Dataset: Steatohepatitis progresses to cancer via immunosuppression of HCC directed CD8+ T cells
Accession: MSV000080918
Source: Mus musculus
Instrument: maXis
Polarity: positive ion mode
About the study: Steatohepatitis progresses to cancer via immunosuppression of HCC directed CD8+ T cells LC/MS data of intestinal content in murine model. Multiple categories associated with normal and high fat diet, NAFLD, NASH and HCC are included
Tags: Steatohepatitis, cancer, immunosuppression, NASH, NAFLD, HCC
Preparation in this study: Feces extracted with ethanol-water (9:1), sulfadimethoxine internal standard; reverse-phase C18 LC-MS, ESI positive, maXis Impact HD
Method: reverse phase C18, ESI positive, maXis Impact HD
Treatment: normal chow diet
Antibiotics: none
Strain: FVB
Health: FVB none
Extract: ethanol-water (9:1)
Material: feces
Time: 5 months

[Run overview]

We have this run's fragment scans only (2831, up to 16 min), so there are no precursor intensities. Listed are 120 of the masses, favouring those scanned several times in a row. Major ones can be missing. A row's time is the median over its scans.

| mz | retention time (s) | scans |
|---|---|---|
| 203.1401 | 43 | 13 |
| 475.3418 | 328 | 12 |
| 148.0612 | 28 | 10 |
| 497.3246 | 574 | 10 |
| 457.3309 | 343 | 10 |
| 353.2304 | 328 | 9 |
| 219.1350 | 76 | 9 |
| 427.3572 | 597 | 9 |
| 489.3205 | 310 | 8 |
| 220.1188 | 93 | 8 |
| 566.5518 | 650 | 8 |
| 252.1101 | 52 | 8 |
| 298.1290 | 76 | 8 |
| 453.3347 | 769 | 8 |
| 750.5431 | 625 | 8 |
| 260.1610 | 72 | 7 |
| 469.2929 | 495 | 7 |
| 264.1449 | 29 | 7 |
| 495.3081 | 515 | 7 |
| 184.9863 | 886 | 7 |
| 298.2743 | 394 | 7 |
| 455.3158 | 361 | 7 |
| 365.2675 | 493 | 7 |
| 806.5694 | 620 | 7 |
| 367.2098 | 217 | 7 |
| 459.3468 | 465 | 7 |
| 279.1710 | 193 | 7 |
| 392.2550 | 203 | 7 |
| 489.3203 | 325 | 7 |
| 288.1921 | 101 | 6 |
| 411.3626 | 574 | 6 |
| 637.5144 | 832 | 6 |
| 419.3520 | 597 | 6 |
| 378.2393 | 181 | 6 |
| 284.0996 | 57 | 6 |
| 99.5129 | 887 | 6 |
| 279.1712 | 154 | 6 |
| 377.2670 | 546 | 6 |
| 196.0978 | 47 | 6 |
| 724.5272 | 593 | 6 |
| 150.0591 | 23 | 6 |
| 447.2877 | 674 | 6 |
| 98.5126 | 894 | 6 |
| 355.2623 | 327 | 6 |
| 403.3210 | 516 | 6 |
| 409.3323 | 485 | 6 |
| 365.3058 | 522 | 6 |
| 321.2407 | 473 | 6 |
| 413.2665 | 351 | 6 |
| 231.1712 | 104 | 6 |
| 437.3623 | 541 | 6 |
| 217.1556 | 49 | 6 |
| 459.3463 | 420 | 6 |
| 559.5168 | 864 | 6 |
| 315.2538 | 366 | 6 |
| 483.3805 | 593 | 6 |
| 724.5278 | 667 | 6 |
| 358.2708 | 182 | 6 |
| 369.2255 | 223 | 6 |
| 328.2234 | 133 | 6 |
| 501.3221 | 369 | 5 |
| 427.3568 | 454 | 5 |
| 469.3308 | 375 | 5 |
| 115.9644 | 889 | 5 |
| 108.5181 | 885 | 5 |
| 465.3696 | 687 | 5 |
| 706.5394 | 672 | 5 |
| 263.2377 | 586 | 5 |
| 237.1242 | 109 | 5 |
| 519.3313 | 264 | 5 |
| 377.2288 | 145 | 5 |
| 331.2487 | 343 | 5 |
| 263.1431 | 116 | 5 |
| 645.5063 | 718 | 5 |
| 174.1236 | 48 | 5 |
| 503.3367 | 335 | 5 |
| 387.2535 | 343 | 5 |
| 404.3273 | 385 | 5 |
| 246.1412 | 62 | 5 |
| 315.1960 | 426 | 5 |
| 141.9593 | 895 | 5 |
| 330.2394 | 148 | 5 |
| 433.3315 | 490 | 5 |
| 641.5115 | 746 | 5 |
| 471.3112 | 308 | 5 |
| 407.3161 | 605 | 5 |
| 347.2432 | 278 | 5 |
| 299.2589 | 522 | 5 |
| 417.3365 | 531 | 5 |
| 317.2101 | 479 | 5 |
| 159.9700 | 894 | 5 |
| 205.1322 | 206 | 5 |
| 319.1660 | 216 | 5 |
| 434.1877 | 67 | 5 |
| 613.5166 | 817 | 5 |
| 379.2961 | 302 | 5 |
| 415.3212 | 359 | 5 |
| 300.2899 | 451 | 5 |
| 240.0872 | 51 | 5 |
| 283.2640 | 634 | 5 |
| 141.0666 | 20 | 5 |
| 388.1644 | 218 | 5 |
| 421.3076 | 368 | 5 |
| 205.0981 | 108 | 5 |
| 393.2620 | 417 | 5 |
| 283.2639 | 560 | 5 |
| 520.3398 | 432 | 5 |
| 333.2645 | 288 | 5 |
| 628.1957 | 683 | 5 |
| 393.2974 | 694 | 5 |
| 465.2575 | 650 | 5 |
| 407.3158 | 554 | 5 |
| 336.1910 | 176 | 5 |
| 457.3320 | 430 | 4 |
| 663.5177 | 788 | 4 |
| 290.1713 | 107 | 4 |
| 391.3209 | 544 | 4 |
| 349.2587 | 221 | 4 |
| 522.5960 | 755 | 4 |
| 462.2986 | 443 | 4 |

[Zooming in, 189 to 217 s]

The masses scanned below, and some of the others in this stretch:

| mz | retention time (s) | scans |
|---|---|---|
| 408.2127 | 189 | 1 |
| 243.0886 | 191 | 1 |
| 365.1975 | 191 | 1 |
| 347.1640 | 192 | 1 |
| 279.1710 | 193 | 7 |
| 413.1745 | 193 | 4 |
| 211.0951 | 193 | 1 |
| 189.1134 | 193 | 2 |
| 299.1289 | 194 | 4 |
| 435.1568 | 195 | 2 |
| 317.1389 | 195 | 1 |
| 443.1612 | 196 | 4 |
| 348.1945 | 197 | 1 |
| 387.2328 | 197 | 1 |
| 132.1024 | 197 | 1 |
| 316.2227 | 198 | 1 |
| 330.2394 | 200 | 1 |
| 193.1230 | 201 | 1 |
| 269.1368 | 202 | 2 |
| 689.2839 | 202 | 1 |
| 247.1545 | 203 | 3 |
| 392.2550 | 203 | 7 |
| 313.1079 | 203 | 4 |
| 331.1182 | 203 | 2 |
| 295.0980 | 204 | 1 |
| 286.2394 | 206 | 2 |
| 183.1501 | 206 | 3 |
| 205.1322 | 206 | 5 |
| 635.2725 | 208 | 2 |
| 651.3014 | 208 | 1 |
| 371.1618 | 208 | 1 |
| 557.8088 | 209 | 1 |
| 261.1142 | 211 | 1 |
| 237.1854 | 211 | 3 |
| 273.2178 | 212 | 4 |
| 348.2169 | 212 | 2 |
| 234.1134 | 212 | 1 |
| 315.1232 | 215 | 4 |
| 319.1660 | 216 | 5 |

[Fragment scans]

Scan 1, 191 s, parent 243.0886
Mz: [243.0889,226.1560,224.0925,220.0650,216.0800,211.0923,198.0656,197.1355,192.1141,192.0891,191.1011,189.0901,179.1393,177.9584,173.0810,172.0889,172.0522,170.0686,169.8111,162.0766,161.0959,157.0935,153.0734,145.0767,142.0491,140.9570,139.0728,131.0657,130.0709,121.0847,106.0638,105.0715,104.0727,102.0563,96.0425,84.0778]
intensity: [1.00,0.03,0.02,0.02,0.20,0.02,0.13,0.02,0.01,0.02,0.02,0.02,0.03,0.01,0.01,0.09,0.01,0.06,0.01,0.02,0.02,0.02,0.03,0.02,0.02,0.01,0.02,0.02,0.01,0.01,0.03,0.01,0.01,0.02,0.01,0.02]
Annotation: Ion formula probably C12H11N4O2+.

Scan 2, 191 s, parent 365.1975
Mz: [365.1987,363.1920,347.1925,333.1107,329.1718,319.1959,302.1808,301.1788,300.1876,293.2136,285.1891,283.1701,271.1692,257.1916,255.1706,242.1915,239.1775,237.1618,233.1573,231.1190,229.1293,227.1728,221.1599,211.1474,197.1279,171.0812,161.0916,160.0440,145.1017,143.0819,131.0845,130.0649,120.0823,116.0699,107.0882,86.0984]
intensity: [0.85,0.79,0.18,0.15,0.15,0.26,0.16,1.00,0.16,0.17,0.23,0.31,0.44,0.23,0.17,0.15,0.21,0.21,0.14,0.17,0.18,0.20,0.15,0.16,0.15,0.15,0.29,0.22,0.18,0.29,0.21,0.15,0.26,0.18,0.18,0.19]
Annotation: Losses from the precursor: C5H8O4 to 233.1573. Small ions: 145.1017 C11H13+, 143.0819 C6H11N2O2+, 130.0649 C9H8N+, 120.0823 C8H10N+. Often a marker: 130.0649 (indole methylene), 120.0823 (phenylalanine immonium); isomers are possible. No confident formula. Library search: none.

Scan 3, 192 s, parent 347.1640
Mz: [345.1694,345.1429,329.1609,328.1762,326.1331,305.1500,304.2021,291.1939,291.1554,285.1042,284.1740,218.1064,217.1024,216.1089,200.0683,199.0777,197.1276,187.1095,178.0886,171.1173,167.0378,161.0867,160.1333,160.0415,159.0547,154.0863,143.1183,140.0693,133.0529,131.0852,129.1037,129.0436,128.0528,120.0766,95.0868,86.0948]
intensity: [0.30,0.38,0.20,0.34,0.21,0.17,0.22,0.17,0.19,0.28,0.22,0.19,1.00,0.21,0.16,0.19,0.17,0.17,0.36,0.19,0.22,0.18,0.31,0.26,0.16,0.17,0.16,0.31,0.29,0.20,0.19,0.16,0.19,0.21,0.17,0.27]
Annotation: Small ions: 171.1173 C13H15+, 129.1037 C6H13N2O+, 95.0868 C7H11+. No confident formula. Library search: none.

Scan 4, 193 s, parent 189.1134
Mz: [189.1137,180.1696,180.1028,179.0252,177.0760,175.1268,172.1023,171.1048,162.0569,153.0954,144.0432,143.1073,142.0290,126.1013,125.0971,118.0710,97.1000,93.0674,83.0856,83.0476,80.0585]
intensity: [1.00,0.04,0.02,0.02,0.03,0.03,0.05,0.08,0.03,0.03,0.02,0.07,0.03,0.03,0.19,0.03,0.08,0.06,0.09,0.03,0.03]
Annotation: Ion formula probably C9H17O4+. This scan alone may not settle the call.

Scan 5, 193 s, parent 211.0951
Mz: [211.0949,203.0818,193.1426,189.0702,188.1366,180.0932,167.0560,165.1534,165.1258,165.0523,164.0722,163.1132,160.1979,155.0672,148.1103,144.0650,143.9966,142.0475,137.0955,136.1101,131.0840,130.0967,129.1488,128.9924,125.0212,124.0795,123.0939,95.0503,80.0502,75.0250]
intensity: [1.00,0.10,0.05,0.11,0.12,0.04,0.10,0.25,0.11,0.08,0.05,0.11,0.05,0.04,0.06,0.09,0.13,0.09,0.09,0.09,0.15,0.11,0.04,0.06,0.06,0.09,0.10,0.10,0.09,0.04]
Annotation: Ion formula probably C9H16NaO4+. Another ion of the same compound would help confirm this.

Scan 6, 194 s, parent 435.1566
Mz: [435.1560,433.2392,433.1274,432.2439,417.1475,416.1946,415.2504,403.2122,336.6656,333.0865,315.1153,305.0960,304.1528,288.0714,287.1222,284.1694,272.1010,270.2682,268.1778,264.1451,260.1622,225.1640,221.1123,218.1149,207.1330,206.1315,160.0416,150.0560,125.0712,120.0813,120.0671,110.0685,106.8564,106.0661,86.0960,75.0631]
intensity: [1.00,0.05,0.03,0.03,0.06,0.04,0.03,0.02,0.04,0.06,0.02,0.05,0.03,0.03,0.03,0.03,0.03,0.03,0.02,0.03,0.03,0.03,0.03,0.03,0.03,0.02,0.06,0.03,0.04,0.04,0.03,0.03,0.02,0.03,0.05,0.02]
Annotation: Ion C19H28N2NaO6S+, likely [M+Na]+ of C19H28N2O6S; structure open. Another ion of the same compound would help confirm this. Confidence 0.91.
Peaks:
m/z 435.1560 C19H28N2NaO6S+ (precursor)
m/z 417.1475 C19H26N2NaO5S+ (loss of H2O)
m/z 315.1153 C15H20N2NaO2S+
m/z 304.1528 C15H23NNaO4+
m/z 284.1694 C15H26NO2S+
m/z 272.1010 C11H16N2O6+•
m/z 264.1451 C11H22NO6+
m/z 260.1622 C14H23NNaO2+
m/z 225.1640 C17H21+
m/z 221.1123 C12H17N2S+
m/z 206.1315 C13H18O2+•
m/z 160.0416 C4H11NNaO2S+
m/z 150.0560 C8H8NO2+
m/z 125.0712 C6H9N2O+
m/z 120.0813 C8H10N+
m/z 120.0671 C4H10NO3+
m/z 106.0661 C7H8N+
m/z 86.0960 C5H12N+

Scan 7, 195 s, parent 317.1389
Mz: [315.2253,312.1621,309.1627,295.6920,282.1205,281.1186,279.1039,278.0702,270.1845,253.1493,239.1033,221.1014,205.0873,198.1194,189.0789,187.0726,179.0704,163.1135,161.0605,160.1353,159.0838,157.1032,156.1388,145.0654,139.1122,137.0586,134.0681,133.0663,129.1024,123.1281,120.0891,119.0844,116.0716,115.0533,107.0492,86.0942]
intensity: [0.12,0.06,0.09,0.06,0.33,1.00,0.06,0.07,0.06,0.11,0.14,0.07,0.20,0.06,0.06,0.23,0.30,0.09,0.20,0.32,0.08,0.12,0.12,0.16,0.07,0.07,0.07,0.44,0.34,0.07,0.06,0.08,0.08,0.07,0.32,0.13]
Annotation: Losses from the precursor: 2 H2O to 281.1186. Small ions: 116.0716 C5H10NO2+. No confident formula. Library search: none.

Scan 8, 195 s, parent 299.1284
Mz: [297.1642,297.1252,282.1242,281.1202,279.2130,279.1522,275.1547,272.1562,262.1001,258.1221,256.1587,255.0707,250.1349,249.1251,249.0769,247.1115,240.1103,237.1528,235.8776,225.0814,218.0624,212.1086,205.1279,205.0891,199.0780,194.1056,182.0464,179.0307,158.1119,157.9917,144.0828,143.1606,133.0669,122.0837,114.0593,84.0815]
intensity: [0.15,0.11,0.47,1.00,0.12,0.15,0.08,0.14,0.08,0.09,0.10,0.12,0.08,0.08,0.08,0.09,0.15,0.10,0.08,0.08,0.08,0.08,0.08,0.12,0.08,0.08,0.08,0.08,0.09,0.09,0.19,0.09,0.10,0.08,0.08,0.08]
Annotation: Ion formula C18H19O4+; adduct and structure open. This scan alone may not settle the call.

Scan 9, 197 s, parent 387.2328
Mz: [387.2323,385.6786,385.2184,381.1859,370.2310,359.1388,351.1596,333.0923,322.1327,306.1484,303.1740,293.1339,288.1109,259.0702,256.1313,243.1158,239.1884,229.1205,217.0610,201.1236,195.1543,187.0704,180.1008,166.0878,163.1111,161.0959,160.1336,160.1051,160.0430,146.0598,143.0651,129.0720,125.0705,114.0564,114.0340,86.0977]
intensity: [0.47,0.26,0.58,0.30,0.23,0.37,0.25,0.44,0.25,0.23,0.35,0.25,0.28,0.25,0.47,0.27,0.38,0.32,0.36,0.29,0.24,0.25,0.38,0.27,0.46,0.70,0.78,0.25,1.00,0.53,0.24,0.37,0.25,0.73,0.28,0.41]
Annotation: Small ions: 166.0878 C9H12NO2+, 114.0564 C5H8NO2+, 86.0977 C5H12N+. Often a marker: 86.0977 (leucine or isoleucine immonium); isomers are possible. No confident formula. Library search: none.

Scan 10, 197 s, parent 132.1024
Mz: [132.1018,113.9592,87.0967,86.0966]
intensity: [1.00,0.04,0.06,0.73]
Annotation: Tentatively Leucine, CC(C)CC(N)C(=O)O or a related isomer (C6H13NO2, [M+H]+). Confidence 0.61. Likely class: Carboxylic acids and derivatives.
Peaks:
m/z 132.1018 C6H14NO2+ (precursor)
m/z 86.0966 C5H12N+ (loss of CH2O2)

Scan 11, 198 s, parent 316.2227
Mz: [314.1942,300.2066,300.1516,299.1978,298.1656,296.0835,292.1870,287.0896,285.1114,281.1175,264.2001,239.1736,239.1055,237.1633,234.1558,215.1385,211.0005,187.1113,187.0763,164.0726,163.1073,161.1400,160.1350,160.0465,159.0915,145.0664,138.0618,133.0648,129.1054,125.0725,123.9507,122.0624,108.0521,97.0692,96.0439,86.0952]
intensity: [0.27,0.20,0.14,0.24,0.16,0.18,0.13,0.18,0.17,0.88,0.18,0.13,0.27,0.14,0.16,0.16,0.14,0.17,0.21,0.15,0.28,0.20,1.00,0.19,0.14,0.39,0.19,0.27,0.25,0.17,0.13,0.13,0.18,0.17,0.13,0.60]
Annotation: Ion formula probably C15H30N3O4+. This scan alone may not settle the call.

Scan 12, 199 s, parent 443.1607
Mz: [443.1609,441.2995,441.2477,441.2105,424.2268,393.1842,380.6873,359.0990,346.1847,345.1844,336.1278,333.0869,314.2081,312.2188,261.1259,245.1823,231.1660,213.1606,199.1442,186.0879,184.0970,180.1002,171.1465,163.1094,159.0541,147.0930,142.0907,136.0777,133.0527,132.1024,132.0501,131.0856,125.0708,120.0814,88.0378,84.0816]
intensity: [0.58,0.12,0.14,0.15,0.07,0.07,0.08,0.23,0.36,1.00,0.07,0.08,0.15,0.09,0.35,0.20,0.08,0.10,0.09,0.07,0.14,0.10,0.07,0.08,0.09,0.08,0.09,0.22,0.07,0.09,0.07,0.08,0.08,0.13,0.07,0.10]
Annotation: Losses from the precursor: H3PO4 to 345.1844. Small ions: 131.0856 C10H11+, 120.0814 C8H10N+, 84.0816 C5H10N+. No confident formula. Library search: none.

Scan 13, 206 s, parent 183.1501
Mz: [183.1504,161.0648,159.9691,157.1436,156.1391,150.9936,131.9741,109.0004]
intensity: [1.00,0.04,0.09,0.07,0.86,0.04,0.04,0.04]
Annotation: Ion C10H19N2O+, likely [M+H]+ of C10H18N2O; structure open. This scan alone may not settle the call. Confidence 0.90.
Peaks:
m/z 183.1504 C10H19N2O+ (precursor)
m/z 156.1391 C9H18NO+ (loss of HCN)

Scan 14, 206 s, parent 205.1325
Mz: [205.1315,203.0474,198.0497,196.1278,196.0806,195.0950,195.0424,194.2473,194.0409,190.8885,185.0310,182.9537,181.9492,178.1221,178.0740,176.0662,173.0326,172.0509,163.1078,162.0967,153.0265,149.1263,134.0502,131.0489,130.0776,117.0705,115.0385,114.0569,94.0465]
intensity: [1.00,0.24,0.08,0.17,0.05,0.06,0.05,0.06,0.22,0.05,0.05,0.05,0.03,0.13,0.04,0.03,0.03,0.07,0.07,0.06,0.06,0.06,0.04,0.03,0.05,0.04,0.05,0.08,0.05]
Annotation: Comes out with scan 13, and together they fit one molecule, C10H18N2O, as [M+H]+ there and [M+Na]+ here. That would make the ion C10H18N2NaO+.

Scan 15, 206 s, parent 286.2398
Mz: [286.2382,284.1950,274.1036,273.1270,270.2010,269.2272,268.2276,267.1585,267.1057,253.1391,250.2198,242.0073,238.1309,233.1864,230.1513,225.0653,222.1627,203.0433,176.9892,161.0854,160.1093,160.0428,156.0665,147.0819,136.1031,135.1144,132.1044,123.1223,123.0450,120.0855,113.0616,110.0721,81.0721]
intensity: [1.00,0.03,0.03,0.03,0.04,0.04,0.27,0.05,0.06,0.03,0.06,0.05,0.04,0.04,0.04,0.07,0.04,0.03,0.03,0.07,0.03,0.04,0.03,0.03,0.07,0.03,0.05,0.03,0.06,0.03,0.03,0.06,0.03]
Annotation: Ion formula probably C16H32NO3+. This scan alone may not settle the call.

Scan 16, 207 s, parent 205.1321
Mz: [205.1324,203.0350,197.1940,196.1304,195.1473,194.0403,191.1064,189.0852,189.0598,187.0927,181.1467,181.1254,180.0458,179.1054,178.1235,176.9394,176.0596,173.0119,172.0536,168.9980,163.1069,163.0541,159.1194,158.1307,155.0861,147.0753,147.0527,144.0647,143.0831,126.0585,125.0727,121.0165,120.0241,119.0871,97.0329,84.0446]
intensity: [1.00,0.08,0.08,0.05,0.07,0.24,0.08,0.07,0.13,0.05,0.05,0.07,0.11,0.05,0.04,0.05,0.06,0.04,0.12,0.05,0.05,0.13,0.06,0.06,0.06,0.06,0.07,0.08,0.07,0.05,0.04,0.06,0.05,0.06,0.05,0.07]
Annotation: Comes out with scan 13, and together they fit one molecule, C10H18N2O, as [M+H]+ there and [M+Na]+ here. The ion is then C10H18N2NaO+.

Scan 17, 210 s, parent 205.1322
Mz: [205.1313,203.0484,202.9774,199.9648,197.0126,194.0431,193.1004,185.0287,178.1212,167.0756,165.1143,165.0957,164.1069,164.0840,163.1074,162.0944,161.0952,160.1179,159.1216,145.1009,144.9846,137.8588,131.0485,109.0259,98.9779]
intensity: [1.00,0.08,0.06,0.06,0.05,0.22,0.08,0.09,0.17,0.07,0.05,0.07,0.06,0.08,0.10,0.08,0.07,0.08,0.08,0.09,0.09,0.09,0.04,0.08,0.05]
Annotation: Comes out with scan 13, and the two masses fit one molecule, C10H18N2O, as [M+H]+ there and [M+Na]+ here. The ion is then C10H18N2NaO+.

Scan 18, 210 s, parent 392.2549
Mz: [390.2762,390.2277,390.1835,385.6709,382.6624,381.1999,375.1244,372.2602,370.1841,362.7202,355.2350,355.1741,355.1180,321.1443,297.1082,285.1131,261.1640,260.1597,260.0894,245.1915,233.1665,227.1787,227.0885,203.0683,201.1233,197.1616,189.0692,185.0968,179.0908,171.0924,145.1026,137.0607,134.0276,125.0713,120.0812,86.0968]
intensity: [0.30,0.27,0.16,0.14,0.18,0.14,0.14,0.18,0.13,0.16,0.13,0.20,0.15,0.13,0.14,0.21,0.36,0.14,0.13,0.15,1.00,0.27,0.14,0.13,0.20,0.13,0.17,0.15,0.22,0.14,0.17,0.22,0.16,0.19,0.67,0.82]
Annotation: Small ions: 171.0924 C11H11N2+, 145.1026 C11H13+, 120.0812 C8H10N+, 86.0968 C5H12N+. Often a marker: 120.0812 (phenylalanine immonium), 86.0968 (leucine or isoleucine immonium); isomers are possible. Formula candidates: C21H34N3O4+ 0.18. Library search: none.

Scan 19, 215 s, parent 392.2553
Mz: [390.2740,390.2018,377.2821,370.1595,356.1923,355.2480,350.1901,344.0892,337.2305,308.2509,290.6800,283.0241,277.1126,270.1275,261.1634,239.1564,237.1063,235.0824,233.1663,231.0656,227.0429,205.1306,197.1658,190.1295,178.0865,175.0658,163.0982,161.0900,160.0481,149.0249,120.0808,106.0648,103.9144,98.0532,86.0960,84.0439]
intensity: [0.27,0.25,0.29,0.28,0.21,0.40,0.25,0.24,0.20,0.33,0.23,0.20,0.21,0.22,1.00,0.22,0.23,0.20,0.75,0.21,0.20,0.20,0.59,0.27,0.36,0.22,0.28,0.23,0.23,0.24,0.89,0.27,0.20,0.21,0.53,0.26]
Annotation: Small ions: 120.0808 C8H10N+, 106.0648 C7H8N+, 86.0960 C5H12N+, 84.0439 C4H6NO+. Often a marker: 120.0808 (phenylalanine immonium), 86.0960 (leucine or isoleucine immonium), 84.0439 (glutamate or glutamine fragment); isomers are possible. No confident formula. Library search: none.

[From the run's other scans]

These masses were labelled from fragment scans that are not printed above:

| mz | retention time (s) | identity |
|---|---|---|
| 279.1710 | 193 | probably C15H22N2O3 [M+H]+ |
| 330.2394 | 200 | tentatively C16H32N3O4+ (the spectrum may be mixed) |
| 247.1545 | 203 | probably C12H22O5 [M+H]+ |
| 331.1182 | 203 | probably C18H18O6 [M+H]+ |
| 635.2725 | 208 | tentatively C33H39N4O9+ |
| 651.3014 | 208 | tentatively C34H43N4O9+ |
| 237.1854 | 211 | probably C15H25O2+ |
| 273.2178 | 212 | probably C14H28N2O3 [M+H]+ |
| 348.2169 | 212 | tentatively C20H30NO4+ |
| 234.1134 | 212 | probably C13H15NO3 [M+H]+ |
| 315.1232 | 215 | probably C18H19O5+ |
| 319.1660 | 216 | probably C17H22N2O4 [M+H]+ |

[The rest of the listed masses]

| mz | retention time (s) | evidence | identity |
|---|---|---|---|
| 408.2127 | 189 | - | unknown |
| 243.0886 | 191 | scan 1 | tentatively C12H11N4O2+ |
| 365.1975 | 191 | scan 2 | unknown |
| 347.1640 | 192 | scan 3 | unknown |
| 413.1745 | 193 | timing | probably [M+H]+ of the molecule that gives 435.1568 (C19H28N2O6S) |
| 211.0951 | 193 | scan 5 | tentatively C9H16NaO4+ |
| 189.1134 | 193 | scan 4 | tentatively C9H17O4+ |
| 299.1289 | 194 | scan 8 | probably C18H19O4+ |
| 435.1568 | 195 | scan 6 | probably C19H28N2O6S [M+Na]+ |
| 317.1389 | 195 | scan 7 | unknown |
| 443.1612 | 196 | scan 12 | unknown |
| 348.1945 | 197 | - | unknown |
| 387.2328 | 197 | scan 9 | unknown |
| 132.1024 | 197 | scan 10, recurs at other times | tentatively Leucine or an isomer, C6H13NO2 [M+H]+ (perhaps background, or a peak's tail) |
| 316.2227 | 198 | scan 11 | tentatively C15H30N3O4+ |
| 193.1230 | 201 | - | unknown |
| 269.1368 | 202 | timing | probably [M+Na]+ of the molecule that gives 247.1545 (C12H22O5) |
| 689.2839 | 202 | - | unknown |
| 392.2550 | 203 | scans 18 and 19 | unknown |
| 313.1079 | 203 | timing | probably [M+H-H2O]+ of the molecule that gives 331.1182 (C18H18O6) |
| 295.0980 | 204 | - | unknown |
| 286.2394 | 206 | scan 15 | tentatively C16H32NO3+ |
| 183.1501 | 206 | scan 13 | probably C10H18N2O [M+H]+ |
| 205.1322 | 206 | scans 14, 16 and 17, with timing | probably [M+Na]+ of the molecule that gives 183.1501 (C10H18N2O) |
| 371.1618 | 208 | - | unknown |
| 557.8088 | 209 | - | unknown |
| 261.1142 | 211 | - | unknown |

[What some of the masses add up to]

- At 195 s, 2 masses probably come from one molecule, C19H28N2O6S: 435.1568 [M+Na]+ and 413.1745 [M+H]+.
- At 203 s, 2 masses probably come from one molecule, C12H22O5: 247.1545 [M+H]+ and 269.1368 [M+Na]+.
- At 203 s, 2 masses probably come from one molecule, C18H18O6: 331.1182 [M+H]+ and 313.1079 [M+H-H2O]+.
- At 206 s, 2 masses probably come from one molecule, C10H18N2O: 183.1501 [M+H]+ and 205.1322 [M+Na]+.